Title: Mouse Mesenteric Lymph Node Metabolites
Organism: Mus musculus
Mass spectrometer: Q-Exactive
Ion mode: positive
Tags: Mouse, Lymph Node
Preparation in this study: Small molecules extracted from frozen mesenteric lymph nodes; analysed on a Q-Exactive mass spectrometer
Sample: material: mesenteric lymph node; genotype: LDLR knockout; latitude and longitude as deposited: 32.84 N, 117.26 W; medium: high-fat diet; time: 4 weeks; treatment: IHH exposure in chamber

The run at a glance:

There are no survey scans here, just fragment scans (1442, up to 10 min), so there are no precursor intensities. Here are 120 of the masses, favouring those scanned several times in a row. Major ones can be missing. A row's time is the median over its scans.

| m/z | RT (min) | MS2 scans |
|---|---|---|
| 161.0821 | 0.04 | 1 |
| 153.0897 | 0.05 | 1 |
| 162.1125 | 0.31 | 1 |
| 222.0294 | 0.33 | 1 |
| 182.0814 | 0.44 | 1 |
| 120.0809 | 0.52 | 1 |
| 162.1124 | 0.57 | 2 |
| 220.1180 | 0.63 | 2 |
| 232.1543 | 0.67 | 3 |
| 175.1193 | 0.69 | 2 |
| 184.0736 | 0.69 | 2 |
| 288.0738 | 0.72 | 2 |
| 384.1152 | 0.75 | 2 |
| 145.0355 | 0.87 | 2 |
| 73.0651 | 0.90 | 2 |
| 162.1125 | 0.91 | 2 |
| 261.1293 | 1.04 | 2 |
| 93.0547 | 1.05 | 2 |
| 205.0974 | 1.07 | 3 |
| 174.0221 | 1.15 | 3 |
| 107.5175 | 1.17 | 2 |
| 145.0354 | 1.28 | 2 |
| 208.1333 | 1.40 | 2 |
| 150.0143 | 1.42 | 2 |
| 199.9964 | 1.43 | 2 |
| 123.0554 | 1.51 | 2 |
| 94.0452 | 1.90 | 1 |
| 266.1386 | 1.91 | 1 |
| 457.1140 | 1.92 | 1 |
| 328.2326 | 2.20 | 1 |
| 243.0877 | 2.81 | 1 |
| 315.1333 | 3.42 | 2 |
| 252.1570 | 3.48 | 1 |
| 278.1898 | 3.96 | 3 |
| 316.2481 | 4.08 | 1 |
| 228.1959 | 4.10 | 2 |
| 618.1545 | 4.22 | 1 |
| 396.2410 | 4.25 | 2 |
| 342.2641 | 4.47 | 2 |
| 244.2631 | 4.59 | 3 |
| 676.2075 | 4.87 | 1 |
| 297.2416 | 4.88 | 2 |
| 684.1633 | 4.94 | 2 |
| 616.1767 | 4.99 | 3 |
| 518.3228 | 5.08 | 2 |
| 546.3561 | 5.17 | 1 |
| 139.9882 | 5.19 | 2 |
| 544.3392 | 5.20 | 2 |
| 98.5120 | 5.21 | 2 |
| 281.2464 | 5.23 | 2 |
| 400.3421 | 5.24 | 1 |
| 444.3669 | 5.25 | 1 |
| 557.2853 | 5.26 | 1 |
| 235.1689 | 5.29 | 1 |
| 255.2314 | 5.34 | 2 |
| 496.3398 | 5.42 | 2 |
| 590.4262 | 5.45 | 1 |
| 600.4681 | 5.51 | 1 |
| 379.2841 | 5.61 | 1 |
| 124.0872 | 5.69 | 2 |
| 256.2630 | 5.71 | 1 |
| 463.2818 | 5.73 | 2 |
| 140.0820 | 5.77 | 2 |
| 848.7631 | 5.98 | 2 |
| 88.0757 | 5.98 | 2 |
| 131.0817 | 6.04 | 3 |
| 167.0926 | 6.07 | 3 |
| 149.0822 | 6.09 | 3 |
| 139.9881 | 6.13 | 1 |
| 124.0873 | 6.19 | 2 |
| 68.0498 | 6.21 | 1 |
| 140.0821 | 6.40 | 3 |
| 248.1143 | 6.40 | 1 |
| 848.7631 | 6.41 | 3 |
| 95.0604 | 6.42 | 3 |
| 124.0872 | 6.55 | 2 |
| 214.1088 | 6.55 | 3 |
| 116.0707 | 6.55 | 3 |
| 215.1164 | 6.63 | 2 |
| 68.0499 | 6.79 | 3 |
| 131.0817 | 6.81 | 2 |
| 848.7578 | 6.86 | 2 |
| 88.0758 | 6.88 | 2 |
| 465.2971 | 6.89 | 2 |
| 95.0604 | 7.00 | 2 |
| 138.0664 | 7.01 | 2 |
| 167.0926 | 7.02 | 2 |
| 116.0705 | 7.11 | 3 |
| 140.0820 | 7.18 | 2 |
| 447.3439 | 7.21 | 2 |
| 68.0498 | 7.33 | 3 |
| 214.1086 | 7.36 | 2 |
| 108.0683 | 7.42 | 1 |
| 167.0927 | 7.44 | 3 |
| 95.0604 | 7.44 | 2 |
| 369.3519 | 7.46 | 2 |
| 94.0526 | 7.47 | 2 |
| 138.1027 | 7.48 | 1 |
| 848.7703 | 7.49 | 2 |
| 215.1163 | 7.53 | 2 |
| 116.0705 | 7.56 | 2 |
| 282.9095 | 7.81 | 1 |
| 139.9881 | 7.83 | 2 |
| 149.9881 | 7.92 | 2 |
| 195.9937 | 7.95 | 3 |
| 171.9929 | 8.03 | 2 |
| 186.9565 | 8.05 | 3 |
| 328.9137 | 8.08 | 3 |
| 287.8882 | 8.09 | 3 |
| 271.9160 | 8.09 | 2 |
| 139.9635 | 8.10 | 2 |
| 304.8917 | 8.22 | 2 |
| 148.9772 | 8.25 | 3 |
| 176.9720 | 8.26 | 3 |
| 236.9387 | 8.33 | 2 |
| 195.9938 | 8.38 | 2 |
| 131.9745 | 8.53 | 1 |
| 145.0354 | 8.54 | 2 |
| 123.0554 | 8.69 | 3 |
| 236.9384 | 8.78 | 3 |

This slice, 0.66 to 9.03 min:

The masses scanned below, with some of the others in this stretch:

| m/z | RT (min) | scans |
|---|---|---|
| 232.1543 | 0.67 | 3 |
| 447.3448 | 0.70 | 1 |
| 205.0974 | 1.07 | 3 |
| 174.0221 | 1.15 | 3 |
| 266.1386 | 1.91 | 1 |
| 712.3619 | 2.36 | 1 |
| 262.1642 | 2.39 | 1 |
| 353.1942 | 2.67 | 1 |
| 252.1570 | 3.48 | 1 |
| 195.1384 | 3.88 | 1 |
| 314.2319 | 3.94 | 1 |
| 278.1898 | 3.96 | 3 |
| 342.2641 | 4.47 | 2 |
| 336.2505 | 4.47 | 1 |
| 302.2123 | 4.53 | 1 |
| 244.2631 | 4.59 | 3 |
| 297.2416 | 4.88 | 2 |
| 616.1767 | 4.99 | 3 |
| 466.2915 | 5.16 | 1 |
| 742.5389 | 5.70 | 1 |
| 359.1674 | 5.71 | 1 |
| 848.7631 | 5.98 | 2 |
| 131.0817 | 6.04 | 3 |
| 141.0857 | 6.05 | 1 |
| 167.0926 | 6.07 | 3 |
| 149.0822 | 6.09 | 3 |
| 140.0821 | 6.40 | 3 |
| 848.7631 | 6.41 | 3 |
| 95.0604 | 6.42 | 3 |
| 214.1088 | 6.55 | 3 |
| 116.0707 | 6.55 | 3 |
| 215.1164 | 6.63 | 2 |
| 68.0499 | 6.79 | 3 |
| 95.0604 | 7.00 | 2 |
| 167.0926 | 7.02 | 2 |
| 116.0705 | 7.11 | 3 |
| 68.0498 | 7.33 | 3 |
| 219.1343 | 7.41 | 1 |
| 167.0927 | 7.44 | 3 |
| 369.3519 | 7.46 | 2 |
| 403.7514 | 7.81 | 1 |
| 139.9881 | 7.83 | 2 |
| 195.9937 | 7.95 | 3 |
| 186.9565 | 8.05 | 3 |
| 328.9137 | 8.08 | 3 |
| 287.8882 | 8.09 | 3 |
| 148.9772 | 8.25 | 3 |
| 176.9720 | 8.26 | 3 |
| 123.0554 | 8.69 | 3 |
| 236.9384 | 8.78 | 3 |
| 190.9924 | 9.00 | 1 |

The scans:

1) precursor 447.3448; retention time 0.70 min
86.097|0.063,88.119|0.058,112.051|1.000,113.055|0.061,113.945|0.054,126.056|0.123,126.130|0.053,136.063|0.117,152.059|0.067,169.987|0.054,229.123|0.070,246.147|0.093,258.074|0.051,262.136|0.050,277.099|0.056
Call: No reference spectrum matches. No confident formula. Fragments with one fitting formula: 126.056 C6H8NO2+, 86.097 C5H12N+.

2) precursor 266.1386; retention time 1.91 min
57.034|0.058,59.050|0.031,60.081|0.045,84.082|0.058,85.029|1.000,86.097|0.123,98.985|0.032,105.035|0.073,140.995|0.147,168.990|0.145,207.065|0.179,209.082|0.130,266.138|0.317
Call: Level 3: C14H20NO4 | [M]+ | Benzoyl-carnitine or isomer | C[N+](C)(C)CC(CC(=O)O)OC(=O)c1ccccc1.
Peak formulas, by exact mass:
  266.138: precursor
  207.065: C11H11O4+
  105.035: C7H5O+
  85.029: C4H5O2+
  60.081: C3H10N+

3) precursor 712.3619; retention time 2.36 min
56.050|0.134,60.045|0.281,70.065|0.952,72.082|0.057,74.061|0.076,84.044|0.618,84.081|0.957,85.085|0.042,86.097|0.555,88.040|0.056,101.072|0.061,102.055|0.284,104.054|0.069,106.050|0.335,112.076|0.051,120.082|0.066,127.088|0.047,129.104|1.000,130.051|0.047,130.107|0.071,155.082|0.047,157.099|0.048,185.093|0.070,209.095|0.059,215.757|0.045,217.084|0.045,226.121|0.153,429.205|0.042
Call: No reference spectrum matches. No confident formula. Fragments with one fitting formula: 112.076 C6H10NO+, 106.050 C3H8NO3+, 102.055 C4H8NO2+, 101.072 C4H9N2O+, 88.040 C3H6NO2+, 86.097 C5H12N+, 84.081 C5H10N+, 84.044 C4H6NO+, 74.061 C3H8NO+, 72.082 C4H10N+, 70.065 C4H8N+, 60.045 C2H6NO+, 56.050 C3H6N+. Often a marker: 86.097 (leucine or isoleucine immonium), 84.081 (lysine or pipecolate immonium), 84.044 (glutamate or glutamine fragment); isomers are possible.

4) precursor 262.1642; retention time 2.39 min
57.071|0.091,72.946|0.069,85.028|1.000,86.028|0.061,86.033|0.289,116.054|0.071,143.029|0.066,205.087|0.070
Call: Best ion formula, uncertain: C12H24NO5+.
Peak formulas, by exact mass:
  85.028: C4H5O2+
  57.071: C4H9+

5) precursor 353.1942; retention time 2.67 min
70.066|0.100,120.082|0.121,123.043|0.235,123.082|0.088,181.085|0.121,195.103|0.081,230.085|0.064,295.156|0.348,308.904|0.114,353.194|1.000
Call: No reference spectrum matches. No confident formula. Fragments with one fitting formula: 123.082 C8H11O+, 120.082 C8H10N+, 70.066 C4H8N+. Often a marker: 120.082 (phenylalanine immonium), 70.066 (proline immonium); isomers are possible.

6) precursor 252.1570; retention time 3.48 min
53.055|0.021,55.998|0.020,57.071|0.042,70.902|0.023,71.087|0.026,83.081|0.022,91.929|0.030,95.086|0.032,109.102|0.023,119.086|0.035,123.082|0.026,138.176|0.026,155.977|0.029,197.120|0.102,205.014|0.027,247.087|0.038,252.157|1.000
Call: The ion is C12H23NNaO3+. This ion alone may not settle the call.

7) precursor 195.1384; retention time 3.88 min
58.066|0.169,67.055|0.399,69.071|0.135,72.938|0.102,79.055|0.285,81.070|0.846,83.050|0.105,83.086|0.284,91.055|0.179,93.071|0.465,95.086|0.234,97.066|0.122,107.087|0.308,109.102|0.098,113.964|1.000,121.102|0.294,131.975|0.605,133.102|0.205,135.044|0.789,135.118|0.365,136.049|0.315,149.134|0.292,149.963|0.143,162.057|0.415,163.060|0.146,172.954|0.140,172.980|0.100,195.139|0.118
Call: The ion is C12H19O2+.

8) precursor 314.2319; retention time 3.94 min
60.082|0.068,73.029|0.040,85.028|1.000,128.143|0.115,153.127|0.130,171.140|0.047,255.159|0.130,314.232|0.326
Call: acylcarnitine; CAR 10:1; C17H31NO4; [M+H]+.
Peak formulas, by exact mass:
  314.232: precursor
  255.159: C14H23O4+
  153.127: C10H17O+
  128.143: C8H18N+
  85.028: C4H5O2+
  73.029: C3H5O2+
  60.082: C3H10N+

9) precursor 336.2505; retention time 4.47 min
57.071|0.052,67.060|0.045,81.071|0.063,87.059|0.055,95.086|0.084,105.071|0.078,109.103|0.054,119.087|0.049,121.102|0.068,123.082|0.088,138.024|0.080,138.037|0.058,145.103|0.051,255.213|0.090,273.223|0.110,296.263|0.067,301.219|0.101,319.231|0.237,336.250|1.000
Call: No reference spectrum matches. No confident formula. Fragments with one fitting formula: 123.082 C8H11O+, 121.102 C9H13+, 119.087 C9H11+, 105.071 C8H9+, 95.086 C7H11+, 81.071 C6H9+, 57.071 C4H9+.

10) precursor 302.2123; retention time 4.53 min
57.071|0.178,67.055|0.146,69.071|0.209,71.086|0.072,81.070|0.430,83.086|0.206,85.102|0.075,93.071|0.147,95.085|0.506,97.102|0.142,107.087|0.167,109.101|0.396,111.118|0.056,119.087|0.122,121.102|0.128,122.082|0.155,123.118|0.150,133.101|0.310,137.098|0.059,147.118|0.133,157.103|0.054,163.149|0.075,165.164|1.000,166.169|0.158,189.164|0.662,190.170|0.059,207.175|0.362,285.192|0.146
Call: Best ion formula, uncertain: C16H32NO2S+.
Peak formulas, by exact mass:
  207.175: C14H23O+
  189.164: C14H21+
  165.164: C12H21+
  163.149: C12H19+
  133.101: C10H13+
  123.118: C9H15+
  121.102: C9H13+
  119.087: C9H11+
  111.118: C8H15+
  109.101: C8H13+
  107.087: C8H11+
  97.102: C7H13+
  95.085: C7H11+
  93.071: C7H9+
  85.102: C6H13+
  83.086: C6H11+
  81.070: C6H9+
  71.086: C5H11+
  69.071: C5H9+
  67.055: C5H7+
  57.071: C4H9+

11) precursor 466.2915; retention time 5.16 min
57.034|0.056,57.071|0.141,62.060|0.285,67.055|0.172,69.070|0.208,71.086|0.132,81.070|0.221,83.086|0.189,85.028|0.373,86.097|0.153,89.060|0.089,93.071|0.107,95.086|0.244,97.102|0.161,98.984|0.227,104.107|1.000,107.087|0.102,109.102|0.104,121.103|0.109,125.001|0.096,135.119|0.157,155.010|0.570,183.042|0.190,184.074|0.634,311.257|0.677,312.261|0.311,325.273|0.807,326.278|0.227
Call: The ion is C22H45NO7P+.
Peak formulas, by exact mass:
  325.273: C20H37O3+
  311.257: C19H35O3+
  184.074: C5H15NO4P+
  183.042: C5H12O5P+
  155.010: C3H8O5P+
  125.001: C2H6O4P+
  109.102: C8H13+
  107.087: C8H11+
  104.107: C5H14NO+
  98.984: H4O4P+
  97.102: C7H13+
  95.086: C7H11+
  93.071: C7H9+
  89.060: C4H9O2+
  86.097: C5H12N+
  85.028: C4H5O2+
  83.086: C6H11+
  81.070: C6H9+
  71.086: C5H11+
  69.070: C5H9+
  67.055: C5H7+
  62.060: C2H8NO+
  57.071: C4H9+
  57.034: C3H5O+

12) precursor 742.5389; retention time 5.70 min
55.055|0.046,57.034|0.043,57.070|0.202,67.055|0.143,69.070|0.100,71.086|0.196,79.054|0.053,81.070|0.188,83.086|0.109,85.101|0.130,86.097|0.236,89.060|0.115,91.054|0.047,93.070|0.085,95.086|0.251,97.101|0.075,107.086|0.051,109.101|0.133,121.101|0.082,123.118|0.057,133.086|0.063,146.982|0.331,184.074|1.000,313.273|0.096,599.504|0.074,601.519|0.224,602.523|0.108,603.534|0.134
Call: Best ion formula, uncertain: C41H77NO8P+.
Peak formulas, by exact mass:
  603.534: C39H71O4+
  601.519: C39H69O4+
  599.504: C39H67O4+
  313.273: C19H37O3+
  184.074: C5H15NO4P+
  121.101: C9H13+
  109.101: C8H13+
  107.086: C8H11+
  97.101: C7H13+
  95.086: C7H11+
  93.070: C7H9+
  91.054: C7H7+
  86.097: C5H12N+
  85.101: C6H13+
  83.086: C6H11+
  81.070: C6H9+
  79.054: C6H7+
  71.086: C5H11+
  69.070: C5H9+
  67.055: C5H7+
  57.070: C4H9+
  57.034: C3H5O+
  55.055: C4H7+

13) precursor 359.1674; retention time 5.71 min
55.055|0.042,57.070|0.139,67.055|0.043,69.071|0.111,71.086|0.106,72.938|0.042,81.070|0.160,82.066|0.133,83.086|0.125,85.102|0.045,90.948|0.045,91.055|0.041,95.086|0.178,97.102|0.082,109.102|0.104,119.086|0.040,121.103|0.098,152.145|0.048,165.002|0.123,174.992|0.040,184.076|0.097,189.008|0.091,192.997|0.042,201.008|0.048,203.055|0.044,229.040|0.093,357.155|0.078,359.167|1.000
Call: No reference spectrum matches. No confident formula. Fragments with one fitting formula: 119.086 C9H11+, 109.102 C8H13+, 97.102 C7H13+, 95.086 C7H11+, 91.055 C7H7+, 85.102 C6H13+, 83.086 C6H11+, 82.066 C5H8N+, 81.070 C6H9+, 71.086 C5H11+, 69.071 C5H9+, 67.055 C5H7+, 57.070 C4H9+, 55.055 C4H7+. Often a marker: 91.055 (benzyl or tropylium); isomers are possible.

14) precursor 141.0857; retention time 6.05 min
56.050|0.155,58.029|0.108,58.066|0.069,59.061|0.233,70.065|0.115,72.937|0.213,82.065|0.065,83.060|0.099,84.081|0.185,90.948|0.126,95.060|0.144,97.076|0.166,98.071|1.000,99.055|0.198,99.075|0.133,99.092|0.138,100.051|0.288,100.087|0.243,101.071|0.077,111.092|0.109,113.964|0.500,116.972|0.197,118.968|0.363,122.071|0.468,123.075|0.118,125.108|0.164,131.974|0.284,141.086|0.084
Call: Best ion formula, uncertain: C6H10N3O+. What was isolated is the M+1 isotope of that ion.

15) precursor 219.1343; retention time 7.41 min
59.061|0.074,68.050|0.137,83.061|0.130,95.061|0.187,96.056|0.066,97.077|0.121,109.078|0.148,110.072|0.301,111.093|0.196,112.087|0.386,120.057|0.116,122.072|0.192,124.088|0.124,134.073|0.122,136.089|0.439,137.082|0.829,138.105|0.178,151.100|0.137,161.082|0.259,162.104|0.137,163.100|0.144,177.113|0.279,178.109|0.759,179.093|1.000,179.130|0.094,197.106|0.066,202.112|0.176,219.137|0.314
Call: The ion is C10H15N6+.
Peak formulas, by exact mass:
  219.137: precursor
  179.130: C9H15N4+
  178.109: C8H12N5+
  161.082: C8H9N4+
  137.082: C6H9N4+
  124.088: C6H10N3+
  122.072: C6H8N3+
  120.057: C6H6N3+
  112.087: C5H10N3+
  111.093: C6H11N2+
  110.072: C5H8N3+
  97.077: C5H9N2+
  96.056: C4H6N3+
  95.061: C5H7N2+
  83.061: C4H7N2+
  68.050: C4H6N+
  59.061: C2H7N2+

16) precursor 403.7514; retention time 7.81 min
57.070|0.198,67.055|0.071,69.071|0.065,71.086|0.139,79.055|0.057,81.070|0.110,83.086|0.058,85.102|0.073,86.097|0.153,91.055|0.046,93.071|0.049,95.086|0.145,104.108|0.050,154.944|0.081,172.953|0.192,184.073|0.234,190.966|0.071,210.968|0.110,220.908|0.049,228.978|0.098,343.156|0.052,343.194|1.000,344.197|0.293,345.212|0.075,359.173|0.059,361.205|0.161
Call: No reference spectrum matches. No confident formula. Fragments with one fitting formula: 95.086 C7H11+, 86.097 C5H12N+, 85.102 C6H13+, 83.086 C6H11+, 81.070 C6H9+, 79.055 C6H7+, 71.086 C5H11+, 69.071 C5H9+, 67.055 C5H7+, 57.070 C4H9+.

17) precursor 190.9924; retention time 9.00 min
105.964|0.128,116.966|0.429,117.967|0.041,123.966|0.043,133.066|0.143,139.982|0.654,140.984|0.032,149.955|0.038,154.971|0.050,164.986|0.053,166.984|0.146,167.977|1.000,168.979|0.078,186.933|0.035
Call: Reads as inorganic or metal-containing ion.

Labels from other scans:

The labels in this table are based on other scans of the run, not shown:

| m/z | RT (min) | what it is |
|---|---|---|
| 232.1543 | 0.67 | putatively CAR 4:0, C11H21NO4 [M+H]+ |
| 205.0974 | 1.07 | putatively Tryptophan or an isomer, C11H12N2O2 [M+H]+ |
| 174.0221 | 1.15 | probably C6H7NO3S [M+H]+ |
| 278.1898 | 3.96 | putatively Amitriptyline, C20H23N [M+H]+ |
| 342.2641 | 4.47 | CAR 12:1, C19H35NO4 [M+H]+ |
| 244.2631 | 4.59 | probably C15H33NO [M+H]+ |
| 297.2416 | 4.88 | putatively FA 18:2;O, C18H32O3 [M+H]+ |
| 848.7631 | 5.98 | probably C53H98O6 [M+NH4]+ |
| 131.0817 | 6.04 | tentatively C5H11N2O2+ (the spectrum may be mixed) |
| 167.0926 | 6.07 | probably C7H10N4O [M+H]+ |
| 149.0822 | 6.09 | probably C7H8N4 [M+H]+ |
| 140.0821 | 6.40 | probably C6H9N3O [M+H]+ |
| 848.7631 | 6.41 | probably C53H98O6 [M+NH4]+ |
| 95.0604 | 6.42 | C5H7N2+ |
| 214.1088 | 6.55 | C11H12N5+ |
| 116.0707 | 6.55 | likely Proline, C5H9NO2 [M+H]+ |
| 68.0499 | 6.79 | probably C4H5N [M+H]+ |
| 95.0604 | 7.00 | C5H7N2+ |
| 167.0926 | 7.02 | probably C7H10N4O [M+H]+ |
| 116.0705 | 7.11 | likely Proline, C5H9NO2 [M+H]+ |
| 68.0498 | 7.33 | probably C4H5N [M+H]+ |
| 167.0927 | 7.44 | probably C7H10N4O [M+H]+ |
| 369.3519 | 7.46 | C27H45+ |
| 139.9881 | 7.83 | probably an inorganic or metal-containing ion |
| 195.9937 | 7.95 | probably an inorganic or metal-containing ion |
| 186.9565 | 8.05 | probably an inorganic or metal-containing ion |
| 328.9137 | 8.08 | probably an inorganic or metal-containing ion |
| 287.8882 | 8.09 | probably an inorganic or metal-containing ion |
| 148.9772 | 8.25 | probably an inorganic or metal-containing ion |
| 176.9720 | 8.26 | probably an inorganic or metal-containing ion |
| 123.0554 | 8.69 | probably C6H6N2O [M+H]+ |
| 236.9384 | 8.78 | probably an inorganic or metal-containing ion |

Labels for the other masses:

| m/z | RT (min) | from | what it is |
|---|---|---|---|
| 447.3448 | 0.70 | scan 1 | unassigned |
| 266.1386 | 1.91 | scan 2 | tentatively Benzoyl-carnitine or an isomer, C14H20NO4 [M]+ |
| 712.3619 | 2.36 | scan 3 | unassigned |
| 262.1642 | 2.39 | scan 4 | tentatively C12H24NO5+ |
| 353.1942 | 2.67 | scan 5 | unassigned |
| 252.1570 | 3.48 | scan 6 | probably C12H23NNaO3+ |
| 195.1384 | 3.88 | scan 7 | probably C12H19O2+ |
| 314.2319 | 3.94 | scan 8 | CAR 10:1, C17H31NO4 [M+H]+ |
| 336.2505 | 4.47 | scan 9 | unassigned |
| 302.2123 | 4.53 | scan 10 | tentatively C16H32NO2S+ |
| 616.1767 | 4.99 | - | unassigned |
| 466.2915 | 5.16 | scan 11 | C22H45NO7P+ |
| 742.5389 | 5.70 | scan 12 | tentatively C41H77NO8P+ |
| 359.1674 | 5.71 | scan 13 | unassigned |
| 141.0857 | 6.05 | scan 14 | perhaps an isotope peak of C6H10N3O+ |
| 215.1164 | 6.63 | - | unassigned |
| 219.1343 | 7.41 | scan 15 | C10H15N6+ |
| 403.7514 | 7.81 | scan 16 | unassigned |
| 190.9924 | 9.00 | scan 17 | probably an inorganic or metal-containing ion |